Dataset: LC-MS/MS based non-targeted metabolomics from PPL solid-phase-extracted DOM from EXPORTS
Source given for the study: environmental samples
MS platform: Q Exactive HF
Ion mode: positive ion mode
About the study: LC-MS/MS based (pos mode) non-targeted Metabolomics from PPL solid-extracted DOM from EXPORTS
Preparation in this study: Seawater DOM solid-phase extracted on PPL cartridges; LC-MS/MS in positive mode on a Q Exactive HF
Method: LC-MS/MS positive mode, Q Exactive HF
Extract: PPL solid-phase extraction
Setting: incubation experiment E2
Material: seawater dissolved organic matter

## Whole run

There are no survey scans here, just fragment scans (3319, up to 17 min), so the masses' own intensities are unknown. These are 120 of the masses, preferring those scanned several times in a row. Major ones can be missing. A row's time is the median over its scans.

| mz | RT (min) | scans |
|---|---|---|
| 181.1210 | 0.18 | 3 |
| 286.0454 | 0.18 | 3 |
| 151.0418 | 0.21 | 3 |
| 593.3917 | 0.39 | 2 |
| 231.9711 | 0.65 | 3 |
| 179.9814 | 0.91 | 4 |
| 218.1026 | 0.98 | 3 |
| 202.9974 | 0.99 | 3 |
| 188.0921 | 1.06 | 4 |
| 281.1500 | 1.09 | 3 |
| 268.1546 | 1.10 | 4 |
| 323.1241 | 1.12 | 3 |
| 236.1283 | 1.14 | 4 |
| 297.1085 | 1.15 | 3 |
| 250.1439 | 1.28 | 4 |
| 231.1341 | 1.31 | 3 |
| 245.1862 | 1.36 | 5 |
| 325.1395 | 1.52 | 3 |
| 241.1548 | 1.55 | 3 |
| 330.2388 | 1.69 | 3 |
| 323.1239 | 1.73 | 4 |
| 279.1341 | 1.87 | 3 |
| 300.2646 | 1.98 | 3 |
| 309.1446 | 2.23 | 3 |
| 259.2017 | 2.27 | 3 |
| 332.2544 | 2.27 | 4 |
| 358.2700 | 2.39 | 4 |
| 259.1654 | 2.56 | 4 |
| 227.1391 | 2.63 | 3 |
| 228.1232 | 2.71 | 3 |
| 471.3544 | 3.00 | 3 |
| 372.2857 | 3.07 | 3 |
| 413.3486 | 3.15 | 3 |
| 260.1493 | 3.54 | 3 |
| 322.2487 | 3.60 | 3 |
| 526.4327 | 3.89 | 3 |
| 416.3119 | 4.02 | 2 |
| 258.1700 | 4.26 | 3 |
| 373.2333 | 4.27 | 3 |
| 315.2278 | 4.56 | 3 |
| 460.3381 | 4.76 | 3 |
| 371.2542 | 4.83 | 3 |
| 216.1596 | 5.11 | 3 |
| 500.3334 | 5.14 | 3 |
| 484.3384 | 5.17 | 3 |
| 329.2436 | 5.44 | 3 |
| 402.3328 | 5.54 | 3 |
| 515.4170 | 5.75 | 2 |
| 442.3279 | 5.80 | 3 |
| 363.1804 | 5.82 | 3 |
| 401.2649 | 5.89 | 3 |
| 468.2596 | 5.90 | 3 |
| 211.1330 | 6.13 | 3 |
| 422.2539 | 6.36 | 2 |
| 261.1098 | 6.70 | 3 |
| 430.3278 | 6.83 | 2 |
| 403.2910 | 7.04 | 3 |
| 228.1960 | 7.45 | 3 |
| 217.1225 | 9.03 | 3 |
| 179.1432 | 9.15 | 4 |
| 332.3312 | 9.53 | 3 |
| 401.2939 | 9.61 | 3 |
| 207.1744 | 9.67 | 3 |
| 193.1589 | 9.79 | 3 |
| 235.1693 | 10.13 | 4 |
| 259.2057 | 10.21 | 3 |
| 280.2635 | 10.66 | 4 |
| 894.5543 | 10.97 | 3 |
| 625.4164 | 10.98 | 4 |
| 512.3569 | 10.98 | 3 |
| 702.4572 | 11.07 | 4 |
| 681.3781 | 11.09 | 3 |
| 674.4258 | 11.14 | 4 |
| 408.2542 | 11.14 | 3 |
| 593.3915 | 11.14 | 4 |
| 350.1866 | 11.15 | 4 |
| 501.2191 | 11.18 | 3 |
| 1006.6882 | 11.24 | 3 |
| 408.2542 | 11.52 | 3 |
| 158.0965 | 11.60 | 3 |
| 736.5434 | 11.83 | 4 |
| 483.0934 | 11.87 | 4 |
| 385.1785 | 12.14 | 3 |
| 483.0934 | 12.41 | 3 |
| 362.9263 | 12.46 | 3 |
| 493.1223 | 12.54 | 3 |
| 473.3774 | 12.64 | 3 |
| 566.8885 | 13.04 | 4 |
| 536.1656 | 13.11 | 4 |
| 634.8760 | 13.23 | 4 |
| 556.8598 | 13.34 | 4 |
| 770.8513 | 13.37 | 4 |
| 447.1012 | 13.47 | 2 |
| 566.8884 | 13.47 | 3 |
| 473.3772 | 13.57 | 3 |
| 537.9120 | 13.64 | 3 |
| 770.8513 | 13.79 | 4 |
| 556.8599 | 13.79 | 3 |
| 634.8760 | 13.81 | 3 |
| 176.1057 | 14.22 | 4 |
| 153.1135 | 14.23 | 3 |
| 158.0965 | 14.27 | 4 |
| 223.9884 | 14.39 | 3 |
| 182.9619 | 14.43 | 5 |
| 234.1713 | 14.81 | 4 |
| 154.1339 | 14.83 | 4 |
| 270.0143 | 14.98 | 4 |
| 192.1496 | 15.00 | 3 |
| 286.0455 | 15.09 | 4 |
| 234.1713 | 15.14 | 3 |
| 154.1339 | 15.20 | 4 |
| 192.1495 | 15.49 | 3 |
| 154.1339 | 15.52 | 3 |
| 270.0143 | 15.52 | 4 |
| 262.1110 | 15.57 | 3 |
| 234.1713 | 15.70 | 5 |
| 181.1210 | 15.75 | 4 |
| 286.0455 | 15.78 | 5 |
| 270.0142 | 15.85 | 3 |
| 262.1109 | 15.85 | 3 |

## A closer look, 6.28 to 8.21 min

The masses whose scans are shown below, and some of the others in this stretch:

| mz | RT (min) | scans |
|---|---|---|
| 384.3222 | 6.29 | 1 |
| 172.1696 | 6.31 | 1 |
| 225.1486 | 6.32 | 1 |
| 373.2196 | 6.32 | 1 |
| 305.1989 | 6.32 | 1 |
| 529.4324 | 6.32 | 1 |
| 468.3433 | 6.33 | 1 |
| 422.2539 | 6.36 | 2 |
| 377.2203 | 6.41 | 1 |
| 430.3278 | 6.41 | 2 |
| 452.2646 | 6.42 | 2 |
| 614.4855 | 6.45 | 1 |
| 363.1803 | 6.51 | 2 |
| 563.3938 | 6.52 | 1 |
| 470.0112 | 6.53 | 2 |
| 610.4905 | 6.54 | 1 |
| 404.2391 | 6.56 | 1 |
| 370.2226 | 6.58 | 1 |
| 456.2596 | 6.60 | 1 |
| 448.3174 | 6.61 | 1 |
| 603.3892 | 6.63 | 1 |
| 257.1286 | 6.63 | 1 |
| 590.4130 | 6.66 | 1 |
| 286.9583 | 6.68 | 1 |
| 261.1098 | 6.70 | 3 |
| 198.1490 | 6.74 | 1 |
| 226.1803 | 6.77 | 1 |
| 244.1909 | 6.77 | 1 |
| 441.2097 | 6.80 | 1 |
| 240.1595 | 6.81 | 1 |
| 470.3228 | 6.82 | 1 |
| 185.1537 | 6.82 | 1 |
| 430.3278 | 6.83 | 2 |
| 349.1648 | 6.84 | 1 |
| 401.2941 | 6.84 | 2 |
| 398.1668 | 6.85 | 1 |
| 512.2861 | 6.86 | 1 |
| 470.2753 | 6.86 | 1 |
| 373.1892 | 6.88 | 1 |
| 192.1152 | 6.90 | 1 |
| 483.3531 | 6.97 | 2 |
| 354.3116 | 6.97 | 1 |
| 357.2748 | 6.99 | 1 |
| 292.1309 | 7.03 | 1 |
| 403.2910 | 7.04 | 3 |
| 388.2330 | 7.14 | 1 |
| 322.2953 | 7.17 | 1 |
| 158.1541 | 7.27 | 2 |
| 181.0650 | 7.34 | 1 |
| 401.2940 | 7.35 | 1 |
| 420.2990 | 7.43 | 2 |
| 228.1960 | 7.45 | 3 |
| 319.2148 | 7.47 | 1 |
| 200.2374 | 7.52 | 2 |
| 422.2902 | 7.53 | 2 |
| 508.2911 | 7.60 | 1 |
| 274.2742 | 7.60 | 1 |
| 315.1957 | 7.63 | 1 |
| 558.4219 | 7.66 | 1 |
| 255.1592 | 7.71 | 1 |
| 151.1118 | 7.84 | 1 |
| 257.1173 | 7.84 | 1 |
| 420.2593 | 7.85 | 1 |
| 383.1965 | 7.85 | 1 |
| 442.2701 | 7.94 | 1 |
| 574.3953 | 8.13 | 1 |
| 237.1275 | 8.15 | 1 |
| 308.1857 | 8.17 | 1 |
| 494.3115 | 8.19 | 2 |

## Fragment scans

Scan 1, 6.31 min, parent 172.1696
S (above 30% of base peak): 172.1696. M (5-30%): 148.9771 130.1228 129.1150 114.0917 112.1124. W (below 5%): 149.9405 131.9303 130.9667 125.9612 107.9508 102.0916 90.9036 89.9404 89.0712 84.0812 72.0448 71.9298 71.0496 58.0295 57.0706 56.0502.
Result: [M+H]+ of C10H21NO; best candidate, uncertain: WS-23, CNC(=O)C(C)(C(C)C)C(C)C.
Assigned peaks: 56.0502 = C3H6N+; 57.0706 = C4H9+; 58.0295 = C2H4NO+; 71.0496 = C4H7O+; 72.0448 = C3H6NO+; 84.0812 = C5H10N+ (loss of C5H12O); 102.0916 = C5H12NO+ (loss of C5H10); 112.1124 = C7H14N+ (loss of C3H8O); 114.0917 = C6H12NO+ (loss of C4H10); 130.1228 = C7H16NO+ (loss of C3H6); 172.1696 = C10H22NO+ precursor
Chance of each structure for C10H21NO [M+H]+: WS-23, CNC(=O)C(C)(C(C)C)C(C)C, p=0.55; not listed, p=0.45

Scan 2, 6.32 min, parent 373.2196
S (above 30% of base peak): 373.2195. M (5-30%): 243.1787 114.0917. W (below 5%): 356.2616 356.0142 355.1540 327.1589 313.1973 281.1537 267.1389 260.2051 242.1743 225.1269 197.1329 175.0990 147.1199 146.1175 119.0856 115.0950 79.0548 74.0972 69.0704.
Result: Fragments with one fitting formula: 146.1175 C7H16NO2+, 119.0856 C9H11+, 114.0917 C6H12NO+, 79.0548 C6H7+, 74.0972 C4H12N+, 69.0704 C5H9+.

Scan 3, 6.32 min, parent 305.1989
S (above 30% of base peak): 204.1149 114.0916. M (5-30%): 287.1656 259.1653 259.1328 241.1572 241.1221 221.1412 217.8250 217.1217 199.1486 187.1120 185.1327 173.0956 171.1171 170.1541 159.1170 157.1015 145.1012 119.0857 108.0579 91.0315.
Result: Fragments with one fitting formula: 171.1171 C13H15+, 170.1541 C10H20NO+, 159.1170 C12H15+, 157.1015 C12H13+, 145.1012 C11H13+, 119.0857 C9H11+, 114.0916 C6H12NO+.

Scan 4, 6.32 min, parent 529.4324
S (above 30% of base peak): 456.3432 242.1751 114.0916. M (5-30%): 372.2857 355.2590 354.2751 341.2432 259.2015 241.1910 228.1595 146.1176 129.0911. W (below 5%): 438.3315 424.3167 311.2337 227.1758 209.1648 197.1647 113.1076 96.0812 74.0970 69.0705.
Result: Fragments with one fitting formula: 146.1176 C7H16NO2+, 129.0911 C7H13O2+, 114.0916 C6H12NO+.

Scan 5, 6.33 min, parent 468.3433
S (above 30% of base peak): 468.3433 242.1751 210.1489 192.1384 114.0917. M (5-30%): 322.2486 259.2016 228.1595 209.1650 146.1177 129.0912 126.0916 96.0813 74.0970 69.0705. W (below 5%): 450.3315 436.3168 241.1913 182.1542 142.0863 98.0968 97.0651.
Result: Best ion formula, uncertain: C25H46N3O5+.
Assigned peaks: 69.0705 = C5H9+; 74.0970 = C4H12N+; 96.0813 = C6H10N+; 98.0968 = C6H12N+; 114.0917 = C6H12NO+; 126.0916 = C7H12NO+; 129.0912 = C7H13O2+; 146.1177 = C7H16NO2+; 182.1542 = C11H20NO+; 192.1384 = C12H18NO+; 209.1650 = C12H21N2O+; 210.1489 = C12H20NO2+; 228.1595 = C12H22NO3+; 241.1913 = C13H25N2O2+; 242.1751 = C13H24NO3+; 259.2016 = C13H27N2O3+; 468.3433 = C25H46N3O5+ precursor

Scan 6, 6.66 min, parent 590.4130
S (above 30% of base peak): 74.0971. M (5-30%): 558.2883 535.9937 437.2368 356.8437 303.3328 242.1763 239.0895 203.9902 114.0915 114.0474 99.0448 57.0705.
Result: Fragments with one fitting formula: 114.0915 C6H12NO+, 99.0448 C5H7O2+, 74.0971 C4H12N+, 57.0705 C4H9+.

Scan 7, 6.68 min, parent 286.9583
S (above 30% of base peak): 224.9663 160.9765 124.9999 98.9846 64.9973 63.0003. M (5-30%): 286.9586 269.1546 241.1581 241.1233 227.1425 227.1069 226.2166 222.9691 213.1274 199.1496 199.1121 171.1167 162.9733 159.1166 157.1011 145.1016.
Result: Not annotated.

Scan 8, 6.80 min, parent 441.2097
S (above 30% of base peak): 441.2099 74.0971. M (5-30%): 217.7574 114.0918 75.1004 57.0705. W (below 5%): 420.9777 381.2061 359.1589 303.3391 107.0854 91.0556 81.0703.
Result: The ion is C20H34NaO9+. Another ion of the same compound would help confirm this.

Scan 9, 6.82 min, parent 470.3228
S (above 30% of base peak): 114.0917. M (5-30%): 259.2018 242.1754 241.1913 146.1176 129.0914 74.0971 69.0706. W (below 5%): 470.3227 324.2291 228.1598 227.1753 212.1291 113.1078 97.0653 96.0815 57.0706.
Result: Best ion formula, uncertain: C24H44N3O6+.
Assigned peaks: 69.0706 = C5H9+; 74.0971 = C4H12N+; 114.0917 = C6H12NO+; 129.0914 = C7H13O2+; 146.1176 = C7H16NO2+; 241.1913 = C13H25N2O2+; 242.1754 = C13H24NO3+; 259.2018 = C13H27N2O3+; 470.3227 = C24H44N3O6+ precursor

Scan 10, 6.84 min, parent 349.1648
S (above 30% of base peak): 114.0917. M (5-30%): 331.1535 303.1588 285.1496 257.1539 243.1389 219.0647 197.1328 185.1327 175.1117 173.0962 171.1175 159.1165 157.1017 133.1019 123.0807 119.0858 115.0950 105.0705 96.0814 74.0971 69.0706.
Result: Likely formula C19H24O6 ([M+H]+, ion C19H25O6+).
Assigned peaks: 69.0706 = C5H9+; 105.0705 = C8H9+; 119.0858 = C9H11+; 123.0807 = C8H11O+; 133.1019 = C10H13+; 157.1017 = C12H13+; 159.1165 = C12H15+; 171.1175 = C13H15+; 173.0962 = C12H13O+; 175.1117 = C12H15O+; 185.1327 = C14H17+; 197.1328 = C15H17+; 243.1389 = C16H19O2+; 257.1539 = C17H21O2+ (loss of C2H4O4); 285.1496 = C18H21O3+ (loss of CH2O2 + H2O)

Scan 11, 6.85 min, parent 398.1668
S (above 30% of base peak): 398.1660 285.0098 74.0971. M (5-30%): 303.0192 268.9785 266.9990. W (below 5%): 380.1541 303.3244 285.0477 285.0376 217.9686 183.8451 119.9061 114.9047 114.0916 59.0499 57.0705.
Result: Likely siloxane background ion.

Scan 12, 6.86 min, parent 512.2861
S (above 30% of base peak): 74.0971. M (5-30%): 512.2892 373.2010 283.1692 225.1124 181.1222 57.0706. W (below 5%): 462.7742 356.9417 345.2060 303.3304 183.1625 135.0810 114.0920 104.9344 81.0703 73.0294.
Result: Best ion formula, uncertain: C26H42NO9+. Another ion of the same compound would help confirm this.
Assigned peaks: 57.0706 = C4H9+; 74.0971 = C4H12N+; 181.1222 = C11H17O2+; 225.1124 = C12H17O4+; 512.2892 = C26H42NO9+ precursor

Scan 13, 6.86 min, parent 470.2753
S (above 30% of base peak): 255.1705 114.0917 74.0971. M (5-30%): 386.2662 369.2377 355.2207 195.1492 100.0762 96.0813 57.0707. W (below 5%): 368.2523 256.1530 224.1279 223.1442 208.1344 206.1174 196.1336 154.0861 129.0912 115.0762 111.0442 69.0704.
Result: Best ion formula, uncertain: C24H40NO8+. Another ion of the same compound would help confirm this.
Assigned peaks: 57.0707 = C4H9+; 69.0704 = C5H9+; 74.0971 = C4H12N+; 96.0813 = C6H10N+; 100.0762 = C5H10NO+; 114.0917 = C6H12NO+

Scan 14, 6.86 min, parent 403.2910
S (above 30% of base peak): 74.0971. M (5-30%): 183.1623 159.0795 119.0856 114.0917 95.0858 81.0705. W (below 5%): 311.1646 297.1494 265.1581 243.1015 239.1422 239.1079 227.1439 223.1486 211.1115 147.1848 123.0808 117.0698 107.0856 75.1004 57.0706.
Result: Fragments with one fitting formula: 119.0856 C9H11+, 114.0917 C6H12NO+, 95.0858 C7H11+, 81.0705 C6H9+, 74.0971 C4H12N+. Tentative formulas, best first: C19H39N4O5+ 0.09.

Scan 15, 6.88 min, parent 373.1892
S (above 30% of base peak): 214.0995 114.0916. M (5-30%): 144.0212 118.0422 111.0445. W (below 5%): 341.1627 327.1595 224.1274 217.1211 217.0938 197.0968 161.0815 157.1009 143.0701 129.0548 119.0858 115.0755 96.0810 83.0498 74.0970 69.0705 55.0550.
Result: Fragments with one fitting formula: 114.0916 C6H12NO+, 111.0445 C6H7O2+.

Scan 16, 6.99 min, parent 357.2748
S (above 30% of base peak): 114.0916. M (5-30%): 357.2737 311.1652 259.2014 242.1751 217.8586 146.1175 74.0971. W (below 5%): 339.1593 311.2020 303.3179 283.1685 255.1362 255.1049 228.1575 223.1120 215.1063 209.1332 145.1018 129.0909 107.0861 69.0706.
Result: Likely formula C19H36N2O4 ([M+H]+, ion C19H37N2O4+). Class: Fatty Acyls.
Assigned peaks: 69.0706 = C5H9+; 74.0971 = C4H12N+; 114.0916 = C6H12NO+; 129.0909 = C7H13O2+; 146.1175 = C7H16NO2+; 242.1751 = C13H24NO3+; 357.2737 = C19H37N2O4+ precursor

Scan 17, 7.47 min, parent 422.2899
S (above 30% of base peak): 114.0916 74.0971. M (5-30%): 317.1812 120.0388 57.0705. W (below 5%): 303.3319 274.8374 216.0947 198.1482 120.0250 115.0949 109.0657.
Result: Tentative formulas, best first: C24H40NO5+ 0.73. Assuming C24H40NO5+: fragments: 114.0916 C6H12NO+, 74.0971 C4H12N+, 57.0705 C4H9+.

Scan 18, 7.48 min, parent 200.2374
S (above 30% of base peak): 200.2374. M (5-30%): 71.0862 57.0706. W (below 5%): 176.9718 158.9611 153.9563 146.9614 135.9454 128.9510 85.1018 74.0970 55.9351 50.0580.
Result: The ion is C13H30N+. Class: Organonitrogen compounds.
Assigned peaks: 57.0706 = C4H9+; 71.0862 = C5H11+; 85.1018 = C6H13+; 200.2374 = C13H30N+ precursor

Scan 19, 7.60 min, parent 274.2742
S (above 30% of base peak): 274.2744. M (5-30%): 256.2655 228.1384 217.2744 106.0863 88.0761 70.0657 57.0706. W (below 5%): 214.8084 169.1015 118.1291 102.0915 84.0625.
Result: The ion is C16H36NO2+.

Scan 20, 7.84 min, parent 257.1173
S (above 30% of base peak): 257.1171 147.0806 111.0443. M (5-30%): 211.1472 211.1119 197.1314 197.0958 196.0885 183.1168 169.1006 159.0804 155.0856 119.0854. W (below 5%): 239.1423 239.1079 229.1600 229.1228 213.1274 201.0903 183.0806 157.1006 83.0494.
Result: The ion is C16H17O3+.
Assigned peaks: 83.0494 = C5H7O+; 111.0443 = C6H7O2+; 119.0854 = C9H11+; 147.0806 = C10H11O+; 155.0856 = C12H11+; 159.0804 = C11H11O+ (loss of C5H6O2); 183.0806 = C13H11O+ (loss of C3H6O2); 183.1168 = C14H15+ (loss of C2H2O3); 197.0958 = C14H13O+ (loss of C2H4O2); 211.1119 = C15H15O+ (loss of CH2O2); 213.1274 = C15H17O+ (loss of CO2); 229.1228 = C15H17O2+ (loss of CO); 239.1079 = C16H15O2+ (loss of H2O); 257.1171 = C16H17O3+ precursor

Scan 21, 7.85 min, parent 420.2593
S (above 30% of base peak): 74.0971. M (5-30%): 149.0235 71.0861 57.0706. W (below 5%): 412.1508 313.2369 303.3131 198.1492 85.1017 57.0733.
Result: Best ion formula, uncertain: C20H38NO8+. The call may need more than this one scan.
Assigned peaks: 57.0706 = C4H9+; 71.0861 = C5H11+; 149.0235 = C8H5O3+; 198.1492 = C11H20NO2+

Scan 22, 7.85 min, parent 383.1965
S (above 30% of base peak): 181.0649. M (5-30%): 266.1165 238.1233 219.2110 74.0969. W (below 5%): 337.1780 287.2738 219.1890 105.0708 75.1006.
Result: Likely formula C22H26N2O4 ([M+H]+, ion C22H27N2O4+).
Assigned peaks: 74.0969 = C4H12N+; 181.0649 = C13H9O+; 238.1233 = C16H16NO+

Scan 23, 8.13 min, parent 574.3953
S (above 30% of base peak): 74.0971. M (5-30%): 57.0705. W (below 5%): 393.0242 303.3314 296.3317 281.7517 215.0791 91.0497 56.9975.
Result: Tentative formulas, best first: C30H56NO9+ 0.71. Assuming C30H56NO9+: assigned ions: 74.0971 C4H12N+, 57.0705 C4H9+.

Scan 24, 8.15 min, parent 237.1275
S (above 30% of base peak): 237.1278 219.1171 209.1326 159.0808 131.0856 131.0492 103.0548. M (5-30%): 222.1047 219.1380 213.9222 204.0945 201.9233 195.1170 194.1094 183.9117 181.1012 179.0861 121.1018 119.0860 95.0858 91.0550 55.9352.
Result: The ion is C17H17O+.
Assigned peaks: 91.0550 = C7H7+; 95.0858 = C7H11+; 103.0548 = C8H7+; 119.0860 = C9H11+; 121.1018 = C9H13+; 131.0492 = C9H7O+; 131.0856 = C10H11+; 159.0808 = C11H11O+ (loss of C6H6); 179.0861 = C14H11+ (loss of C3H6O); 181.1012 = C14H13+ (loss of C3H4O); 194.1094 = C15H14+•; 195.1170 = C15H15+ (loss of C2H2O); 209.1326 = C16H17+ (loss of CO); 219.1171 = C17H15+ (loss of H2O); 222.1047 = C16H14O+•; 237.1278 = C17H17O+ precursor

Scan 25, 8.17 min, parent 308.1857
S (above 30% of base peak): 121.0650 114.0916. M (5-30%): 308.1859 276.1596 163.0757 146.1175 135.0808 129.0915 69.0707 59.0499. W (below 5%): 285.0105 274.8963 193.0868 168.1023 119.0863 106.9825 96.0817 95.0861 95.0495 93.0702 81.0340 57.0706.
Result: Likely formula C17H25NO4 ([M+H]+, ion C17H26NO4+).
Assigned peaks: 59.0499 = C3H7O+; 69.0707 = C5H9+; 114.0916 = C6H12NO+; 121.0650 = C8H9O+; 129.0915 = C7H13O2+; 135.0808 = C9H11O+; 146.1175 = C7H16NO2+; 163.0757 = C10H11O2+; 276.1596 = C16H22NO3+ (loss of CH4O); 308.1859 = C17H26NO4+ precursor
Chance of each structure for C17H25NO4 [M+H]+: COC(=O)CCCCCNC(=O)CCc1ccc(OC)cc1 (in silico), p=0.13; not listed, p=0.87

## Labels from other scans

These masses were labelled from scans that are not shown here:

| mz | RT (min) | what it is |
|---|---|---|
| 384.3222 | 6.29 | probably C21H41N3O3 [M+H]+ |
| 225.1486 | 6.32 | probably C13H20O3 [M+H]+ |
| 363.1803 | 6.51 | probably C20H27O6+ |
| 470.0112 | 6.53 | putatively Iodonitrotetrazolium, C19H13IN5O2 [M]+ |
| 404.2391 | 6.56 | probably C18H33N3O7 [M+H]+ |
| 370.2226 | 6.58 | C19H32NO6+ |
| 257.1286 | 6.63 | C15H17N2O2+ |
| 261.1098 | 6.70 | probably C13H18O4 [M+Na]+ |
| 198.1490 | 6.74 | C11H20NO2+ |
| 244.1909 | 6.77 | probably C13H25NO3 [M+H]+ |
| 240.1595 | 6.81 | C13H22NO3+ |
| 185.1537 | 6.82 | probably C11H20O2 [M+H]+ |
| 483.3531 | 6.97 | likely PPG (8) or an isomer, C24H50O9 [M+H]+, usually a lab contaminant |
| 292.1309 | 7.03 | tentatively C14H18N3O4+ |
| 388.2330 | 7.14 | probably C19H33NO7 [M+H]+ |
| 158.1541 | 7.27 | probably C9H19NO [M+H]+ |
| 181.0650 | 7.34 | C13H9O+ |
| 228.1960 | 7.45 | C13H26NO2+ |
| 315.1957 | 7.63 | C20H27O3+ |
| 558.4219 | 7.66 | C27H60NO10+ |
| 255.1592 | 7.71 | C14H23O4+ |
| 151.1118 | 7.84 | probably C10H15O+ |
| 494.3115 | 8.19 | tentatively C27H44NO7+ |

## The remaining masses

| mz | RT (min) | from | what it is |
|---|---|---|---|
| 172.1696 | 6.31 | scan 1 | tentatively WS-23, C10H21NO [M+H]+, usually a lab contaminant |
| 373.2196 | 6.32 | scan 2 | unlabelled |
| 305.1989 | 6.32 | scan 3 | unlabelled |
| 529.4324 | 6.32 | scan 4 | unlabelled |
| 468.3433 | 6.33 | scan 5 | tentatively C25H46N3O5+ |
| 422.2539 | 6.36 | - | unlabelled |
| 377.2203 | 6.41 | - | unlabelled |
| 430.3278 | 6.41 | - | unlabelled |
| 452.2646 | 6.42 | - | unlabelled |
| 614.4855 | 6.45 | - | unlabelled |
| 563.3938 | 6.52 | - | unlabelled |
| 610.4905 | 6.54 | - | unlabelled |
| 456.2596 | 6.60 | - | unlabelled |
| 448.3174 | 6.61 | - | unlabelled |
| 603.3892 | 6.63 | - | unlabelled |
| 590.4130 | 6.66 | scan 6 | unlabelled |
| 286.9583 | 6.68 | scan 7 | unlabelled |
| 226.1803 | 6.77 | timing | probably [M+H-H2O]+ of the molecule that gives 244.1909 (C13H25NO3) |
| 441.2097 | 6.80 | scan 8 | probably C20H34NaO9+ |
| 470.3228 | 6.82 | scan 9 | tentatively C24H44N3O6+ |
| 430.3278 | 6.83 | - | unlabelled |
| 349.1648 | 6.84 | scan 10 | probably C19H24O6 [M+H]+ |
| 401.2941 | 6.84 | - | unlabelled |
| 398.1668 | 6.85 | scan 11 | probably a siloxane background ion |
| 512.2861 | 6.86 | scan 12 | tentatively C26H42NO9+ |
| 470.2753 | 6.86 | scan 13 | tentatively C24H40NO8+ |
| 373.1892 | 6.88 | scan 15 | unlabelled |
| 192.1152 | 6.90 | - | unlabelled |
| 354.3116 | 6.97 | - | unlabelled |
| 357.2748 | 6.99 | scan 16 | probably C19H36N2O4 [M+H]+ |
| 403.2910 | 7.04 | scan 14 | unlabelled |
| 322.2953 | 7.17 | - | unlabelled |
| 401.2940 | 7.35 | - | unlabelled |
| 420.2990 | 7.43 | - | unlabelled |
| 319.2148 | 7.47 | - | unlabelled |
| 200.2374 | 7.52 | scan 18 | C13H30N+ |
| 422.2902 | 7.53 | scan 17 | unlabelled |
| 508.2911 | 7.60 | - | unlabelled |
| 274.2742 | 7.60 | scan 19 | probably C16H36NO2+ |
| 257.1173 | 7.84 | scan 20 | C16H17O3+ |
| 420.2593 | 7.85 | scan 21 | tentatively C20H38NO8+ |
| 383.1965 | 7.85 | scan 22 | probably C22H26N2O4 [M+H]+ |
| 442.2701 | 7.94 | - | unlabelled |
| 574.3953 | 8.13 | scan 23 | unlabelled |
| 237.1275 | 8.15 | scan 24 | C17H17O+ |
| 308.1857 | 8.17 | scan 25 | probably C17H25NO4 [M+H]+ |

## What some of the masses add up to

- At 6.77 min, 2 masses probably come from one molecule, C13H25NO3: 244.1909 [M+H]+ and 226.1803 [M+H-H2O]+.